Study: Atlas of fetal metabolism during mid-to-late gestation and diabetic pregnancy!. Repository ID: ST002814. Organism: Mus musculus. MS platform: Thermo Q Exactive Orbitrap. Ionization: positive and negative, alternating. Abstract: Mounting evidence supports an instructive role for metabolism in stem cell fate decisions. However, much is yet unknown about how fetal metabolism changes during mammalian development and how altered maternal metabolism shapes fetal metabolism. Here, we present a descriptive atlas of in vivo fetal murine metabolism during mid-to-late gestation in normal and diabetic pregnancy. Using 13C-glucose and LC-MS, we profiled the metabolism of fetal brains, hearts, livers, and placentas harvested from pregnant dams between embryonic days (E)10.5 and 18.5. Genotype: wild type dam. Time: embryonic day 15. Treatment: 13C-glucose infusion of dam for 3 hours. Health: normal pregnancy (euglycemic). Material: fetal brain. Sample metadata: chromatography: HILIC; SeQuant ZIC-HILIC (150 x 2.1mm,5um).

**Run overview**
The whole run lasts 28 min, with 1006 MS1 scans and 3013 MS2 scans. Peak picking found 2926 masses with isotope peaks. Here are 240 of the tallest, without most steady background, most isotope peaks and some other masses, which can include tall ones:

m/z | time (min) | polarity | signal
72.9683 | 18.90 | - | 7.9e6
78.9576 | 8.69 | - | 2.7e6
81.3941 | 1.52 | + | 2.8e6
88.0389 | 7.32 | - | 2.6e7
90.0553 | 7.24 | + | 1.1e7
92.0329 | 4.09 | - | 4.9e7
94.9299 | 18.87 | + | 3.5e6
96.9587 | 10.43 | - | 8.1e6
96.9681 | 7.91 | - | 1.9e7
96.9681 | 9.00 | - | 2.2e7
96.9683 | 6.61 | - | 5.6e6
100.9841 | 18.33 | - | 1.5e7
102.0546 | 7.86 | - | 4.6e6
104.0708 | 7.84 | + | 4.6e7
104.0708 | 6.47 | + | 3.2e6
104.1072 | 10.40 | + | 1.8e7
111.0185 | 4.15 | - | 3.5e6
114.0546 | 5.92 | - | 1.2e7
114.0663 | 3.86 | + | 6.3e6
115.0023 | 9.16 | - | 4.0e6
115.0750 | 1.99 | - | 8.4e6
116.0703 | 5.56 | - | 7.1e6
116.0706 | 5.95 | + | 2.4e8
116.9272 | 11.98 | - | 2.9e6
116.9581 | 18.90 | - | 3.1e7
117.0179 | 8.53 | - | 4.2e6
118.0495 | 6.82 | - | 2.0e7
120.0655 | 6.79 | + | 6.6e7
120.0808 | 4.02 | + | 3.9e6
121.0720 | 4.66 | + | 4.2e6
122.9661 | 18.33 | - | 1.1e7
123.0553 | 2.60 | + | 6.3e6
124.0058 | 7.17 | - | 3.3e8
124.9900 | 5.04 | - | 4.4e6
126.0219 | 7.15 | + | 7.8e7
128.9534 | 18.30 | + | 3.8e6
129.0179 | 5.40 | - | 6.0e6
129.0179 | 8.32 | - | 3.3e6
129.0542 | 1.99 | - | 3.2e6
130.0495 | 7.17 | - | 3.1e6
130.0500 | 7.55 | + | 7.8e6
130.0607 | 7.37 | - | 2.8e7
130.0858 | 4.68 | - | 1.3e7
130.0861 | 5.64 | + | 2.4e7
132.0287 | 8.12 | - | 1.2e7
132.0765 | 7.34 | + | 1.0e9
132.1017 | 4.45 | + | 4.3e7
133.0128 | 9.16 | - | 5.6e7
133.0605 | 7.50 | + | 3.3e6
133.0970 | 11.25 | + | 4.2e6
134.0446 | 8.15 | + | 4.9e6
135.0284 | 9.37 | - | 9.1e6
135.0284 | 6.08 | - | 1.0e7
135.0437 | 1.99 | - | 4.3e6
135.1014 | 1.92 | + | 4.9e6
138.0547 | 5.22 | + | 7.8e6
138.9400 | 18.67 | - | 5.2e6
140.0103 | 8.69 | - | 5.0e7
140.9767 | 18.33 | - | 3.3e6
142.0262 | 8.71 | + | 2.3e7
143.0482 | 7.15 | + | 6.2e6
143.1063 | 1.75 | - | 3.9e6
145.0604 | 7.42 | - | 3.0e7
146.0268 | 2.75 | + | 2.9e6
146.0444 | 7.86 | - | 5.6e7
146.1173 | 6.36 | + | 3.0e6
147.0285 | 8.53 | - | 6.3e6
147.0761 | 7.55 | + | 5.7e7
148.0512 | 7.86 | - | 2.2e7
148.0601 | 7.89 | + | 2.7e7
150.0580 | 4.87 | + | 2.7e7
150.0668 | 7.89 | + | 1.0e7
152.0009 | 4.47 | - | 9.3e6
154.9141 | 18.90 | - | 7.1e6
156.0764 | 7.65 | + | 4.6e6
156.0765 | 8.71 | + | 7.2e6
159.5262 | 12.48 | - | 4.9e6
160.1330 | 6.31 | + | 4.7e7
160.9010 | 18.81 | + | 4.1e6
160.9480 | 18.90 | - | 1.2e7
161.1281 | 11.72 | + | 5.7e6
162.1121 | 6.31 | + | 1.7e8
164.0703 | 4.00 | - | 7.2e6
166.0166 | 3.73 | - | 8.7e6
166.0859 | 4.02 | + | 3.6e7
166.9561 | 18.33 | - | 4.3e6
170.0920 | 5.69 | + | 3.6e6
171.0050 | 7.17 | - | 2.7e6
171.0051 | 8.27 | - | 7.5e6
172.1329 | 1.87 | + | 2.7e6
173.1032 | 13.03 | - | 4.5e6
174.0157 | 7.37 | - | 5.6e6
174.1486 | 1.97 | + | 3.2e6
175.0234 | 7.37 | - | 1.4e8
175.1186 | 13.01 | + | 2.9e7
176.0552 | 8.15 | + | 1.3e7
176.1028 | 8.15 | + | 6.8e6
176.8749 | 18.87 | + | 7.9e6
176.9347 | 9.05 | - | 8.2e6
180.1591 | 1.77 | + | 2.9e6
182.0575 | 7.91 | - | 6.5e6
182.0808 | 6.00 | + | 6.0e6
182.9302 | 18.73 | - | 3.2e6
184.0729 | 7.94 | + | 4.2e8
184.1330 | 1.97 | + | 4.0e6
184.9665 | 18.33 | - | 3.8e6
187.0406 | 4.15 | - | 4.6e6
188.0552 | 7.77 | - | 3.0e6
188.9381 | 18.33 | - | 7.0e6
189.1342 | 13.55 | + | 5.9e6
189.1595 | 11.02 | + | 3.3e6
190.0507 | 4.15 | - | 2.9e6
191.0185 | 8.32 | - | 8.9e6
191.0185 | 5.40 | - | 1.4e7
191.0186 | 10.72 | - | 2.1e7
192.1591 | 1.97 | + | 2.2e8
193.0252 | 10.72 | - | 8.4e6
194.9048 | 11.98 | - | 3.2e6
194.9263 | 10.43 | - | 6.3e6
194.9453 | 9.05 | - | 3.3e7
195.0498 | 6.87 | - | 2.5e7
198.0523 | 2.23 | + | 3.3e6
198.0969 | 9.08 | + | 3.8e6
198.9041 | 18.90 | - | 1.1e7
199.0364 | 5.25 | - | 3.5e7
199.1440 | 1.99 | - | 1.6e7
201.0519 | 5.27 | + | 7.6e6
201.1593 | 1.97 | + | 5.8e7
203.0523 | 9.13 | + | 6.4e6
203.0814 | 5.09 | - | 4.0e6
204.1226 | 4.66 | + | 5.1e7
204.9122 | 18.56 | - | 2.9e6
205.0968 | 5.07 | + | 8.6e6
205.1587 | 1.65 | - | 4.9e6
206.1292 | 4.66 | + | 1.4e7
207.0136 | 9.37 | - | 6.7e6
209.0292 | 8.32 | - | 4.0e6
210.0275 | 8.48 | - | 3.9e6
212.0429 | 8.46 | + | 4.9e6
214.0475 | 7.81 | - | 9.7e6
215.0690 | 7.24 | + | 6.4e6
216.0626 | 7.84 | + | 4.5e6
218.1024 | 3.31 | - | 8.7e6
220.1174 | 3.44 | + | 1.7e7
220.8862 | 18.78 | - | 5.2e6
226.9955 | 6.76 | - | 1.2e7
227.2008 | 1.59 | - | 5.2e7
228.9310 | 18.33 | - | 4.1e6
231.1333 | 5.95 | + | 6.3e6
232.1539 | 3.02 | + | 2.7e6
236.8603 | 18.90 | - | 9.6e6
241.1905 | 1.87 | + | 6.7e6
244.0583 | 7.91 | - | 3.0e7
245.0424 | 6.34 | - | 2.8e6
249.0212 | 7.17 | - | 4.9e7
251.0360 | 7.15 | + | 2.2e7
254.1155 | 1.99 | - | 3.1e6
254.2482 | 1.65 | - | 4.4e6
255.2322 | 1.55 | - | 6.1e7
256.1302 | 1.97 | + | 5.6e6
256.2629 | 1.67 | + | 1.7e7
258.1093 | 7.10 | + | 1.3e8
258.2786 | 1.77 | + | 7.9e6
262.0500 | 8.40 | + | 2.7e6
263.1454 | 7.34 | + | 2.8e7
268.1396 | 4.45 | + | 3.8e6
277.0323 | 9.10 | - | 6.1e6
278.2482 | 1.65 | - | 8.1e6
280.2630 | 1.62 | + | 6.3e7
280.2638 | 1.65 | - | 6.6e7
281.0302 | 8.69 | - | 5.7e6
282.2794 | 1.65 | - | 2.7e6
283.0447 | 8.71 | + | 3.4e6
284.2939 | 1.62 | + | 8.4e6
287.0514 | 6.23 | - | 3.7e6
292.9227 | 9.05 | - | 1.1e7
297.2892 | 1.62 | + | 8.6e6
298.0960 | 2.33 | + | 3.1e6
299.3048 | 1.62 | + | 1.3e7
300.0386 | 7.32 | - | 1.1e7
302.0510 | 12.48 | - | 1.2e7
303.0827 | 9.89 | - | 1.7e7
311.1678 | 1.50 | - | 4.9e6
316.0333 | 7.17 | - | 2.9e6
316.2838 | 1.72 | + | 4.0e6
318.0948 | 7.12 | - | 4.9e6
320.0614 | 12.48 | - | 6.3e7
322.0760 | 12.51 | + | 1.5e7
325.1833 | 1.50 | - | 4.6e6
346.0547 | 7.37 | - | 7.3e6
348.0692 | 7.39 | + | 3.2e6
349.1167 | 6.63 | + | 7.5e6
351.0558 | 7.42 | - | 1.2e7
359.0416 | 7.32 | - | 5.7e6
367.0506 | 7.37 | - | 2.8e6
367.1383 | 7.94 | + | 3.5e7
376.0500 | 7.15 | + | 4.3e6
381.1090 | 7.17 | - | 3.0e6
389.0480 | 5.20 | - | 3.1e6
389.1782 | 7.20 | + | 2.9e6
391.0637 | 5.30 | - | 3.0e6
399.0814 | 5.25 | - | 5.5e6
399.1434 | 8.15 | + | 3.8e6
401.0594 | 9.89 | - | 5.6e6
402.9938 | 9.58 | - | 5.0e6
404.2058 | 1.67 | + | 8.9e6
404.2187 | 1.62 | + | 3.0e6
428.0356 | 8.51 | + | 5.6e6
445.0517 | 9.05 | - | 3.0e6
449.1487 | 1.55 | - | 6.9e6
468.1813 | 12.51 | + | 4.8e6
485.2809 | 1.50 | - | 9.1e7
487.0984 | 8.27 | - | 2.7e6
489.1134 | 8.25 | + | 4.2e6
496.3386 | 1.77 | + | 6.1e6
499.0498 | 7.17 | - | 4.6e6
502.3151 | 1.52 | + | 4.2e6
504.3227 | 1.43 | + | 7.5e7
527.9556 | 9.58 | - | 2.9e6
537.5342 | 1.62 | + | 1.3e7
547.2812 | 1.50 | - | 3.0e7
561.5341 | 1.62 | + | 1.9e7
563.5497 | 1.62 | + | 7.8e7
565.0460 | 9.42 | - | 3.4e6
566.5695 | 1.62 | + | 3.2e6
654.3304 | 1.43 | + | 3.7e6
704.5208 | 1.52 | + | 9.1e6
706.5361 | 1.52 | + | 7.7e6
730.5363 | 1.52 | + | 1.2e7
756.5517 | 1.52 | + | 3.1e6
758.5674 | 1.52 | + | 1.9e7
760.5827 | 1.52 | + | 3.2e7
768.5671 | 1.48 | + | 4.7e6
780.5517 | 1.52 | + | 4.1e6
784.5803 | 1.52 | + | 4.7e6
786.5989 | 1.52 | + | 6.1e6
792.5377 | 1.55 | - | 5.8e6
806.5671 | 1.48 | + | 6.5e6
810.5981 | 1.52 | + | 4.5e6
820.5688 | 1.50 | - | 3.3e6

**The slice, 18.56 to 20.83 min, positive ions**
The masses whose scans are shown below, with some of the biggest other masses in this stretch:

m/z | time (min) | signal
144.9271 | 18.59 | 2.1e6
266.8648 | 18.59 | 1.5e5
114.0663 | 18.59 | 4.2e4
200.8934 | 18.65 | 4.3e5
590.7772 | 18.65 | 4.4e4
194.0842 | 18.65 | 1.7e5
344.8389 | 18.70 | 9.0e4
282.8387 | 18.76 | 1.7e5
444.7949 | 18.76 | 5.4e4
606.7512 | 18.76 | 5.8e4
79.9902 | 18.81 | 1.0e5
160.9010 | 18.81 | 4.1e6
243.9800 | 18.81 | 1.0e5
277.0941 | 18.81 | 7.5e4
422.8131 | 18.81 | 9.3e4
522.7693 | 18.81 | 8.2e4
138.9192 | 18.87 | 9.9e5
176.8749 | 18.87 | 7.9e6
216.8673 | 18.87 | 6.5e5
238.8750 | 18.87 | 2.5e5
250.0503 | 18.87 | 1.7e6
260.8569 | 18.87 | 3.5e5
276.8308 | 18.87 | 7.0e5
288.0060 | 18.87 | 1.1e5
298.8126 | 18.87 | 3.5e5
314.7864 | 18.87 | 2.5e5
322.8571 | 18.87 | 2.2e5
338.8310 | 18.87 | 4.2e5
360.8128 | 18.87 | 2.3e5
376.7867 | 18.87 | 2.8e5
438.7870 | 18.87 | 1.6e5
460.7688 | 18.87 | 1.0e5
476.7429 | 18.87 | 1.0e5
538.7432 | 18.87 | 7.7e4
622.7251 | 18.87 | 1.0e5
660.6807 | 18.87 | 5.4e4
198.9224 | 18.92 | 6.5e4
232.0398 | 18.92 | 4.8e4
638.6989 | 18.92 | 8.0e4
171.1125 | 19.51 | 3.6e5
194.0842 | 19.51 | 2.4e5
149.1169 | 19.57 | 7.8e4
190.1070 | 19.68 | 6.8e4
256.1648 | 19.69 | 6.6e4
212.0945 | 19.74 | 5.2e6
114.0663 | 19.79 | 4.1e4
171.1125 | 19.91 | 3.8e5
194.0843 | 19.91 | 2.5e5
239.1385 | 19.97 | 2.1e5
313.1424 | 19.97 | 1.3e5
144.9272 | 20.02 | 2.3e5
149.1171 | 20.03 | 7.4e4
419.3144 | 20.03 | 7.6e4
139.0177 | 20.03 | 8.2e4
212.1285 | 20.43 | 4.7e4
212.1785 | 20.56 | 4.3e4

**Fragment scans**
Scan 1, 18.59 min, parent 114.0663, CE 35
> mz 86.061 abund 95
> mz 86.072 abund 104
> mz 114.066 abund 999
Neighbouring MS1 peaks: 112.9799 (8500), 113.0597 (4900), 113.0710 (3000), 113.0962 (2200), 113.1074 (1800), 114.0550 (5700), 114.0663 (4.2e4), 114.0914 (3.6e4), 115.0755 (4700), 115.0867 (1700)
C4H8N3O+; most likely C4H7N3O as [M+H]+. No structure assigned.
Peak formulas, by exact mass:
  m/z 86.072 C3H8N3+ loss of CO
  m/z 114.066 precursor
Ranked candidates:
  Creatinine, CN1CC(=O)NC1=N as [M+H]+, p=0.22
  Creatine, CN(CC(=O)O)C(=N)N as [M+H-H2O]+, p=0.05
  2-amino-3-methylimidazol-4-ol, Cn1c(O)cnc1N as [M+H]+, p=0.03
  other, p=0.70

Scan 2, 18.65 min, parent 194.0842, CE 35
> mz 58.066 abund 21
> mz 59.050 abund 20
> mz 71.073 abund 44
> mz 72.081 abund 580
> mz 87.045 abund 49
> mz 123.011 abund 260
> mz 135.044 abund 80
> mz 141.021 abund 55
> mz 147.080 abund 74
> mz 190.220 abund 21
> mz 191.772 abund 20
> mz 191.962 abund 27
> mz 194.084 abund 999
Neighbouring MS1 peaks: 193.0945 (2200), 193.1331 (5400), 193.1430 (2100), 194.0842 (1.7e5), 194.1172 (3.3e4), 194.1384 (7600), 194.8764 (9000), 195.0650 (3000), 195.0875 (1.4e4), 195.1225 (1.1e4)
Tentative composition C7H16NO3S+.
Peak formulas, by exact mass:
  m/z 72.081 C4H10N+
  m/z 87.045 C4H7O2+
  m/z 123.011 C3H7O3S+ loss of C4H9N
  m/z 194.084 precursor

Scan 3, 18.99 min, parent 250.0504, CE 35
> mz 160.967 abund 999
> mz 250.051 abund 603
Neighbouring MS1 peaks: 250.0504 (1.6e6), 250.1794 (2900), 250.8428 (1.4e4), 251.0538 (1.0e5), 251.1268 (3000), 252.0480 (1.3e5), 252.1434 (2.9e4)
Ion formula C7H17KNO4S+; adduct and structure open. This ion alone may not settle the call.
Peak formulas, by exact mass:
  m/z 160.967 C3H6KO3S+ loss of C4H11NO
  m/z 250.051 precursor

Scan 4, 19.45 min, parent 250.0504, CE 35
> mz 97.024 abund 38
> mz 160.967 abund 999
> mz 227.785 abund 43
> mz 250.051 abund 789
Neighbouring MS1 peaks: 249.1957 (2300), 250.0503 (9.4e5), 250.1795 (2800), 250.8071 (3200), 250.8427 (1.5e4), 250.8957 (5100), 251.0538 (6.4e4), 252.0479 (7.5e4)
Ion formula C7H17KNO4S+; adduct and structure open. This ion alone may not settle the call.
Peak formulas, by exact mass:
  m/z 160.967 C3H6KO3S+ loss of C4H11NO
  m/z 250.051 precursor

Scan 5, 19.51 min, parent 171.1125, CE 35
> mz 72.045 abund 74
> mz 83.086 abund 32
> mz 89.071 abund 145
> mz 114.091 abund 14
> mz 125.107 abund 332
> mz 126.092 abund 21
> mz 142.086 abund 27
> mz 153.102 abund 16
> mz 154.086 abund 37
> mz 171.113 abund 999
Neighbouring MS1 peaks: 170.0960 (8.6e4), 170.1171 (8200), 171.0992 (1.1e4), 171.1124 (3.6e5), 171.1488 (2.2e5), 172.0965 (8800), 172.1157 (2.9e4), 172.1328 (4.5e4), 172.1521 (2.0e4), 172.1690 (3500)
Ion formula C8H15N2O2+; adduct and structure open.
Peak formulas, by exact mass:
  m/z 72.045 C3H6NO+ loss of C5H9NO
  m/z 83.086 C6H11+ loss of C2H4N2O2
  m/z 89.071 C3H9N2O+ loss of C5H6O
  m/z 114.091 C6H12NO+ loss of C2H3NO
  m/z 125.107 C7H13N2+ loss of CH2O2
  m/z 126.092 C7H12NO+ loss of CH3NO
  m/z 142.086 C7H12NO2+ loss of CH3N
  m/z 153.102 C8H13N2O+ loss of H2O
  m/z 154.086 C8H12NO2+ loss of NH3
  m/z 171.113 precursor
Ranked candidates for C8H14N2O2 [M+H]+:
  1,5-diazecane-2,6-dione, O=C1CCCCNC(=O)CCN1, p=0.10
  other, p=0.90

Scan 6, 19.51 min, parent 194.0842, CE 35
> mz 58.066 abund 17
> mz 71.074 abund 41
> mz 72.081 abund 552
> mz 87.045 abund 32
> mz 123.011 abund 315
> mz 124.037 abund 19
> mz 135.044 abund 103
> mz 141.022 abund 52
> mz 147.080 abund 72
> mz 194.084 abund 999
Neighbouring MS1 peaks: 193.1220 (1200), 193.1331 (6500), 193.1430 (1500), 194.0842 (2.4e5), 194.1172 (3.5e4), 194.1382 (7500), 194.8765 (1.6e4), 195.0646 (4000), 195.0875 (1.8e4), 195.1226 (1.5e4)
Tentative composition C7H16NO3S+.
Peak formulas, by exact mass:
  m/z 72.081 C4H10N+
  m/z 87.045 C4H7O2+
  m/z 123.011 C3H7O3S+ loss of C4H9N
  m/z 194.084 precursor

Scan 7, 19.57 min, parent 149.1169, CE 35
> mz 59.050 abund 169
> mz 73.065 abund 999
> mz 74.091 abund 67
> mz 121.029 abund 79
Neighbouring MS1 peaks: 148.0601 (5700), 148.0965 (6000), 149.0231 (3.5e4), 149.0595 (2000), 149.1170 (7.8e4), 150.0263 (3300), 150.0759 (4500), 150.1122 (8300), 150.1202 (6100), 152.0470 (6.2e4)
C7H17O3+; most likely C7H16O3 as [M+H]+. No structure assigned.
Peak formulas, by exact mass:
  m/z 59.050 C3H7O+ loss of C4H10O2
  m/z 73.065 C4H9O+ loss of C3H8O2
Ranked candidates for C7H16O3 [M+H]+:
  1-(1-methoxypropan-2-yloxy)propan-2-ol, COCC(C)OCC(C)O, p=0.21
  2-(2-methoxypropoxy)propan-1-ol, COC(C)COC(C)CO, p=0.03
  other, p=0.76

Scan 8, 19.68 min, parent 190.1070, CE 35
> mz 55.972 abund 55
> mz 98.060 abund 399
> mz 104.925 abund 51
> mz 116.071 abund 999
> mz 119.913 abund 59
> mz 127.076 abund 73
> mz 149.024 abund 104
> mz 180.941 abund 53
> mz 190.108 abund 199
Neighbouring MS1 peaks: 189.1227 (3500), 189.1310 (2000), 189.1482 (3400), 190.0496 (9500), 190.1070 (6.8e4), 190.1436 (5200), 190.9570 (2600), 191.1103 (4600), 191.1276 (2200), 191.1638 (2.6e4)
Ion formula C8H16NO4+; adduct and structure open. Likely class: Carboxylic acids and derivatives.
Peak formulas, by exact mass:
  m/z 98.060 C5H8NO+ loss of C3H8O3
  m/z 116.071 C5H10NO2+ loss of C3H6O2
  m/z 127.076 C7H11O2+ loss of CH5NO2
  m/z 190.108 precursor

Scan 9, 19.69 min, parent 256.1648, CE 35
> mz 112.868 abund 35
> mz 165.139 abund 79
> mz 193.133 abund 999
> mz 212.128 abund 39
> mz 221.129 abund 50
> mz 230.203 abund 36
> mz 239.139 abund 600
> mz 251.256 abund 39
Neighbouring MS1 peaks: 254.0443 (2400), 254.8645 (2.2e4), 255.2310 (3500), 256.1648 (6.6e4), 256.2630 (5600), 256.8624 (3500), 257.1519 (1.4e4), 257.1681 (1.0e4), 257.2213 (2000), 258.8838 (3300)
C12H22N3O3+; most likely C12H18N2O3 as [M+NH4]+. No structure assigned.
Peak formulas, by exact mass:
  m/z 165.139 C10H17N2+ loss of C2H5NO3
  m/z 193.133 C11H17N2O+ loss of CH5NO2
  m/z 221.129 C12H17N2O2+ loss of H2O + NH3
  m/z 239.139 C12H19N2O3+ loss of NH3

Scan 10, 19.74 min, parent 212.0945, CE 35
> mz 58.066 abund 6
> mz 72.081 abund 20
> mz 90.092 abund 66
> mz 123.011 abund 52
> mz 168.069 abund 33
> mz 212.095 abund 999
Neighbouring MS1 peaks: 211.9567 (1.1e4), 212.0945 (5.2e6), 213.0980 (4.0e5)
Ion formula C7H18NO4S+; adduct and structure open. Likely class: Organic sulfonic acids and derivatives.
Peak formulas, by exact mass:
  m/z 58.066 C3H8N+
  m/z 72.081 C4H10N+
  m/z 90.092 C4H12NO+
  m/z 123.011 C3H7O3S+ loss of C4H11NO
  m/z 168.069 C5H14NO3S+ loss of C2H4O
  m/z 212.095 precursor

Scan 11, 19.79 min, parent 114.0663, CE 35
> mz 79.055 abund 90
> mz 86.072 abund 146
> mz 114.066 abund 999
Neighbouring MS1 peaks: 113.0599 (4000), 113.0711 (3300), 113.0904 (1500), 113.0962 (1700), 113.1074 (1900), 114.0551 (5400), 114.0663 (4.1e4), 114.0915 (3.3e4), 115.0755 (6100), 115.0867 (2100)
C4H8N3O+; most likely C4H7N3O as [M+H]+. No structure assigned.
Peak formulas, by exact mass:
  m/z 86.072 C3H8N3+ loss of CO
  m/z 114.066 precursor
Ranked candidates:
  Creatinine, CN1CC(=O)NC1=N as [M+H]+, p=0.42
  Creatine, CN(CC(=O)O)C(=N)N as [M+H-H2O]+, p=0.06
  other, p=0.52

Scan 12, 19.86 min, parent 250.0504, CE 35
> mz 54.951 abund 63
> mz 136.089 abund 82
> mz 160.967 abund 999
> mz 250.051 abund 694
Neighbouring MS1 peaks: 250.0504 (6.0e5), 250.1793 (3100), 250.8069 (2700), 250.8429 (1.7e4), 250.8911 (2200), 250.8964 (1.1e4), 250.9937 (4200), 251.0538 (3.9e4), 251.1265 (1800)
Ion formula C7H17KNO4S+; adduct and structure open. This ion alone may not settle the call.
Peak formulas, by exact mass:
  m/z 160.967 C3H6KO3S+ loss of C4H11NO
  m/z 250.051 precursor

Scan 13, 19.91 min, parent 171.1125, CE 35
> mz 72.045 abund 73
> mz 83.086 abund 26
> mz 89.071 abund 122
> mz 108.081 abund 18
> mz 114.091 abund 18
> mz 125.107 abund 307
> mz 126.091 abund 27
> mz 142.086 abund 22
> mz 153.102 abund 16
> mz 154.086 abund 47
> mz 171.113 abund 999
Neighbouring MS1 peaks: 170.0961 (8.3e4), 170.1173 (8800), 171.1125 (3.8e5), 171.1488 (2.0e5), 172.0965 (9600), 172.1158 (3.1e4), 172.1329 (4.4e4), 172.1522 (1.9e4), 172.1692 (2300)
Ion formula C8H15N2O2+; adduct and structure open.
Peak formulas, by exact mass:
  m/z 72.045 C3H6NO+ loss of C5H9NO
  m/z 83.086 C6H11+ loss of C2H4N2O2
  m/z 89.071 C3H9N2O+ loss of C5H6O
  m/z 108.081 C7H10N+ loss of CH5NO2
  m/z 114.091 C6H12NO+ loss of C2H3NO
  m/z 125.107 C7H13N2+ loss of CH2O2
  m/z 126.091 C7H12NO+ loss of CH3NO
  m/z 142.086 C7H12NO2+ loss of CH3N
  m/z 153.102 C8H13N2O+ loss of H2O
  m/z 154.086 C8H12NO2+ loss of NH3
  m/z 171.113 precursor
Ranked candidates for C8H14N2O2 [M+H]+:
  1,5-diazecane-2,6-dione, O=C1CCCCNC(=O)CCN1, p=0.10
  other, p=0.90

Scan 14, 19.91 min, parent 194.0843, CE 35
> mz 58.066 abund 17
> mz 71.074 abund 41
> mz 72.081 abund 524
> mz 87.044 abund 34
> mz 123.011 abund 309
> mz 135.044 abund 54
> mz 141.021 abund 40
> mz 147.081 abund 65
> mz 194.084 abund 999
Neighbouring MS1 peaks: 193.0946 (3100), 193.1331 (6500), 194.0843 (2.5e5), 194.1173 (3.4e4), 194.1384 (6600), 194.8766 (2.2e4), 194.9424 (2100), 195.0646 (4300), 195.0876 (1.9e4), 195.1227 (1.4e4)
Tentative composition C7H16NO3S+.
Peak formulas, by exact mass:
  m/z 72.081 C4H10N+
  m/z 87.044 C4H7O2+
  m/z 123.011 C3H7O3S+ loss of C4H9N
  m/z 194.084 precursor

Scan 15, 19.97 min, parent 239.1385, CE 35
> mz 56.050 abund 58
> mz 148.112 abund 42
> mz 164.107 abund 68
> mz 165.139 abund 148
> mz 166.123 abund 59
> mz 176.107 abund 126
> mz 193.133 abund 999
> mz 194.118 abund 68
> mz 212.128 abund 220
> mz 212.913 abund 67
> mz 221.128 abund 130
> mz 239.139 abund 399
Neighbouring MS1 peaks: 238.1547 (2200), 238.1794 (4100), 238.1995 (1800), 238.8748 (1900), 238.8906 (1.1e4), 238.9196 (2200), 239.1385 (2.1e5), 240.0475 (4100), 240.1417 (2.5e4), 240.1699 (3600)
Ion formula C12H19N2O3+; adduct and structure open. Likely class: Carboxylic acids and derivatives.
Peak formulas, by exact mass:
  m/z 56.050 C3H6N+
  m/z 148.112 C10H14N+ loss of C2H5NO3
  m/z 164.107 C10H14NO+ loss of C2H5NO2
  m/z 165.139 C10H17N2+ loss of C2H2O3
  m/z 166.123 C10H16NO+ loss of C2H3NO2
  m/z 176.107 C11H14NO+ loss of CH5NO2
  m/z 193.133 C11H17N2O+ loss of CH2O2
  m/z 194.118 C11H16NO2+ loss of CH3NO
  m/z 212.128 C11H18NO3+ loss of HCN
  m/z 221.128 C12H17N2O2+ loss of H2O
  m/z 239.139 precursor
Ranked candidates for C12H18N2O3 [M+H]+:
  O=C(O)C1C2CNCC(C2)C2CCCC(=O)N21, p=0.04
  2-amino-6-(2-formyl-5-methylpyrrol-1-yl)hexanoic acid, Cc1ccc(C=O)n1CCCCC(N)C(=O)O (in silico), p=0.04
  O=C(O)C1CC2(CN1)CC1(CCCC1)NC2=O, p=0.03
  other, p=0.89

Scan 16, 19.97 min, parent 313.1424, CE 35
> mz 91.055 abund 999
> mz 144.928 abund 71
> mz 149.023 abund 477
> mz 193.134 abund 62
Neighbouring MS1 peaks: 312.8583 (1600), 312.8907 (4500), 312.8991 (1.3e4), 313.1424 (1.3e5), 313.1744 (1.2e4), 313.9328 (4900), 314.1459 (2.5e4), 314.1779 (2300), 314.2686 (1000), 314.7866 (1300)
[M+H]+ of C19H20O4; probably Benzyl butyl phthalate, CCCCOC(=O)c1ccccc1C(=O)OCc1ccccc1 or a near isomer. Likely class: Benzene and substituted derivatives.
Peak formulas, by exact mass:
  m/z 91.055 C7H7+
  m/z 149.023 C8H5O3+

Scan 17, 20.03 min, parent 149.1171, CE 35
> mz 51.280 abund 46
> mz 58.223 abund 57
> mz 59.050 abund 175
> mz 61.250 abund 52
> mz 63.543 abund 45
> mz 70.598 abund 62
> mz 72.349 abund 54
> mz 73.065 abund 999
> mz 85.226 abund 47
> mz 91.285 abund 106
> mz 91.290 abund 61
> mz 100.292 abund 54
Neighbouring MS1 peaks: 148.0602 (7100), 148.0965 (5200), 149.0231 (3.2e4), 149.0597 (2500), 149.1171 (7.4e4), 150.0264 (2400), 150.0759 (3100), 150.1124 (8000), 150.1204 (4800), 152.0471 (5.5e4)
C7H17O3+; most likely C7H16O3 as [M+H]+. No structure assigned. Likely class: Organooxygen compounds.
Peak formulas, by exact mass:
  m/z 59.050 C3H7O+ loss of C4H10O2
  m/z 73.065 C4H9O+ loss of C3H8O2
Ranked candidates for C7H16O3 [M+H]+:
  1-(1-methoxypropan-2-yloxy)propan-2-ol, COCC(C)OCC(C)O, p=0.21
  2-(2-methoxypropoxy)propan-1-ol, COC(C)COC(C)CO, p=0.03
  other, p=0.76

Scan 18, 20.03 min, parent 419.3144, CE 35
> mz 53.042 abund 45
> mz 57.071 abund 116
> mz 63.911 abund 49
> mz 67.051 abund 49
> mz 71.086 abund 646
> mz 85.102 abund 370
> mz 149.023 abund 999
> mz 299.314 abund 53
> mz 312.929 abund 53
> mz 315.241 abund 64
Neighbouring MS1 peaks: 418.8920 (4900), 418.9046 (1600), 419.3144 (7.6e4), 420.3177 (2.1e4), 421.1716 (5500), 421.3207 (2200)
C26H43O4+; most likely C26H42O4 as [M+H]+. No structure assigned. Likely class: Benzene and substituted derivatives.
Peak formulas, by exact mass:
  m/z 57.071 C4H9+
  m/z 71.086 C5H11+
  m/z 85.102 C6H13+
  m/z 149.023 C8H5O3+

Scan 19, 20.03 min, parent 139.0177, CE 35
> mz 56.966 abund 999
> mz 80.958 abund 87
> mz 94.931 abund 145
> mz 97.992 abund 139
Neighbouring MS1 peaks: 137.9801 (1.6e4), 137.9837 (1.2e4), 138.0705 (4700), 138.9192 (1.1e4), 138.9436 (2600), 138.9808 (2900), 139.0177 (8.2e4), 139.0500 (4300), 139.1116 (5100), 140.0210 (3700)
Reads as inorganic or metal-containing ion.

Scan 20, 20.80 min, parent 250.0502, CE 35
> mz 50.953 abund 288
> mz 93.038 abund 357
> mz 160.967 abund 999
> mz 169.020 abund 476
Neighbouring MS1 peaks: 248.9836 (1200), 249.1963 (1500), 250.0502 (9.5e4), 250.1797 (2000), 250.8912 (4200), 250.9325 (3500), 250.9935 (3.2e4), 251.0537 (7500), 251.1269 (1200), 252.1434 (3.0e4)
Ion formula C7H17KNO4S+; adduct and structure open. This ion alone may not settle the call.
Peak formulas, by exact mass:
  m/z 93.038 C3H9OS+
  m/z 160.967 C3H6KO3S+ loss of C4H11NO

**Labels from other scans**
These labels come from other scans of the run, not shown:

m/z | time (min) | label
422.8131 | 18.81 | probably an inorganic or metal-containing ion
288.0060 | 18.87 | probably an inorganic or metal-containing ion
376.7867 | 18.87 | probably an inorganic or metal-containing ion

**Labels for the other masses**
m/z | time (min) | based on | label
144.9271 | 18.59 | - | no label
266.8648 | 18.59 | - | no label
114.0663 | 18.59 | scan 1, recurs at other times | probably C4H7N3O [M+H]+ (perhaps background, or a peak's tail)
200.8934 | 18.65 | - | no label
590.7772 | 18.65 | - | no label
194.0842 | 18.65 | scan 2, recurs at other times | tentatively C7H16NO3S+ (perhaps background, or a peak's tail)
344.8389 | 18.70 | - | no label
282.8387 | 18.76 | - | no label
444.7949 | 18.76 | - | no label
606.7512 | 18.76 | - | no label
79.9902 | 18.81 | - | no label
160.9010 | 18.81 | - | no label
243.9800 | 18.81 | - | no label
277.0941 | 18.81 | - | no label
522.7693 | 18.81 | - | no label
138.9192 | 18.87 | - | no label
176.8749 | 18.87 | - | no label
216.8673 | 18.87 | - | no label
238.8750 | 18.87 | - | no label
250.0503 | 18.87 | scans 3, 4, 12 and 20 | probably C7H17KNO4S+
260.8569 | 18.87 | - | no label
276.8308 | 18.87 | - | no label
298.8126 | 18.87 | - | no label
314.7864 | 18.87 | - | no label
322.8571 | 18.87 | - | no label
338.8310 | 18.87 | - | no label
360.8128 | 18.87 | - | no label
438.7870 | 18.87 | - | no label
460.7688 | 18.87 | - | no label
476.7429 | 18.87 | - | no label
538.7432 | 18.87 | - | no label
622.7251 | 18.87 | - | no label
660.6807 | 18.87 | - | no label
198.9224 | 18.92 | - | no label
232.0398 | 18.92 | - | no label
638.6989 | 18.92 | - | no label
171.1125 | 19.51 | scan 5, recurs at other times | C8H15N2O2+ (perhaps background, or a peak's tail)
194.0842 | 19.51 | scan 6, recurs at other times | tentatively C7H16NO3S+ (perhaps background, or a peak's tail)
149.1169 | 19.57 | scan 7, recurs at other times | probably C7H16O3 [M+H]+ (perhaps background, or a peak's tail)
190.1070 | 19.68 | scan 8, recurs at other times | C8H16NO4+ (perhaps background, or a peak's tail)
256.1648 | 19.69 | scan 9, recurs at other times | probably C12H18N2O3 [M+NH4]+ (perhaps background, or a peak's tail)
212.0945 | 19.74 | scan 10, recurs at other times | C7H18NO4S+ (perhaps background, or a peak's tail)
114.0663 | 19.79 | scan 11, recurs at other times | probably C4H7N3O [M+H]+ (perhaps background, or a peak's tail)
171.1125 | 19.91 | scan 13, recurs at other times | C8H15N2O2+ (perhaps background, or a peak's tail)
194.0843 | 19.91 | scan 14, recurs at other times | tentatively C7H16NO3S+ (perhaps background, or a peak's tail)
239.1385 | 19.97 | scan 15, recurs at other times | C12H19N2O3+ (perhaps background, or a peak's tail)
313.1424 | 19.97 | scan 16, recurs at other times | likely Benzyl butyl phthalate or an isomer, C19H20O4 [M+H]+, usually a lab contaminant (perhaps background, or a peak's tail)
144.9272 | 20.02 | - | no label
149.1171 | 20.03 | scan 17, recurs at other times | probably C7H16O3 [M+H]+ (perhaps background, or a peak's tail)
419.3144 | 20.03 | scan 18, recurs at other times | probably C26H42O4 [M+H]+ (perhaps background, or a peak's tail)
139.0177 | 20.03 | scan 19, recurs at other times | probably an inorganic or metal-containing ion (perhaps background, or a peak's tail)
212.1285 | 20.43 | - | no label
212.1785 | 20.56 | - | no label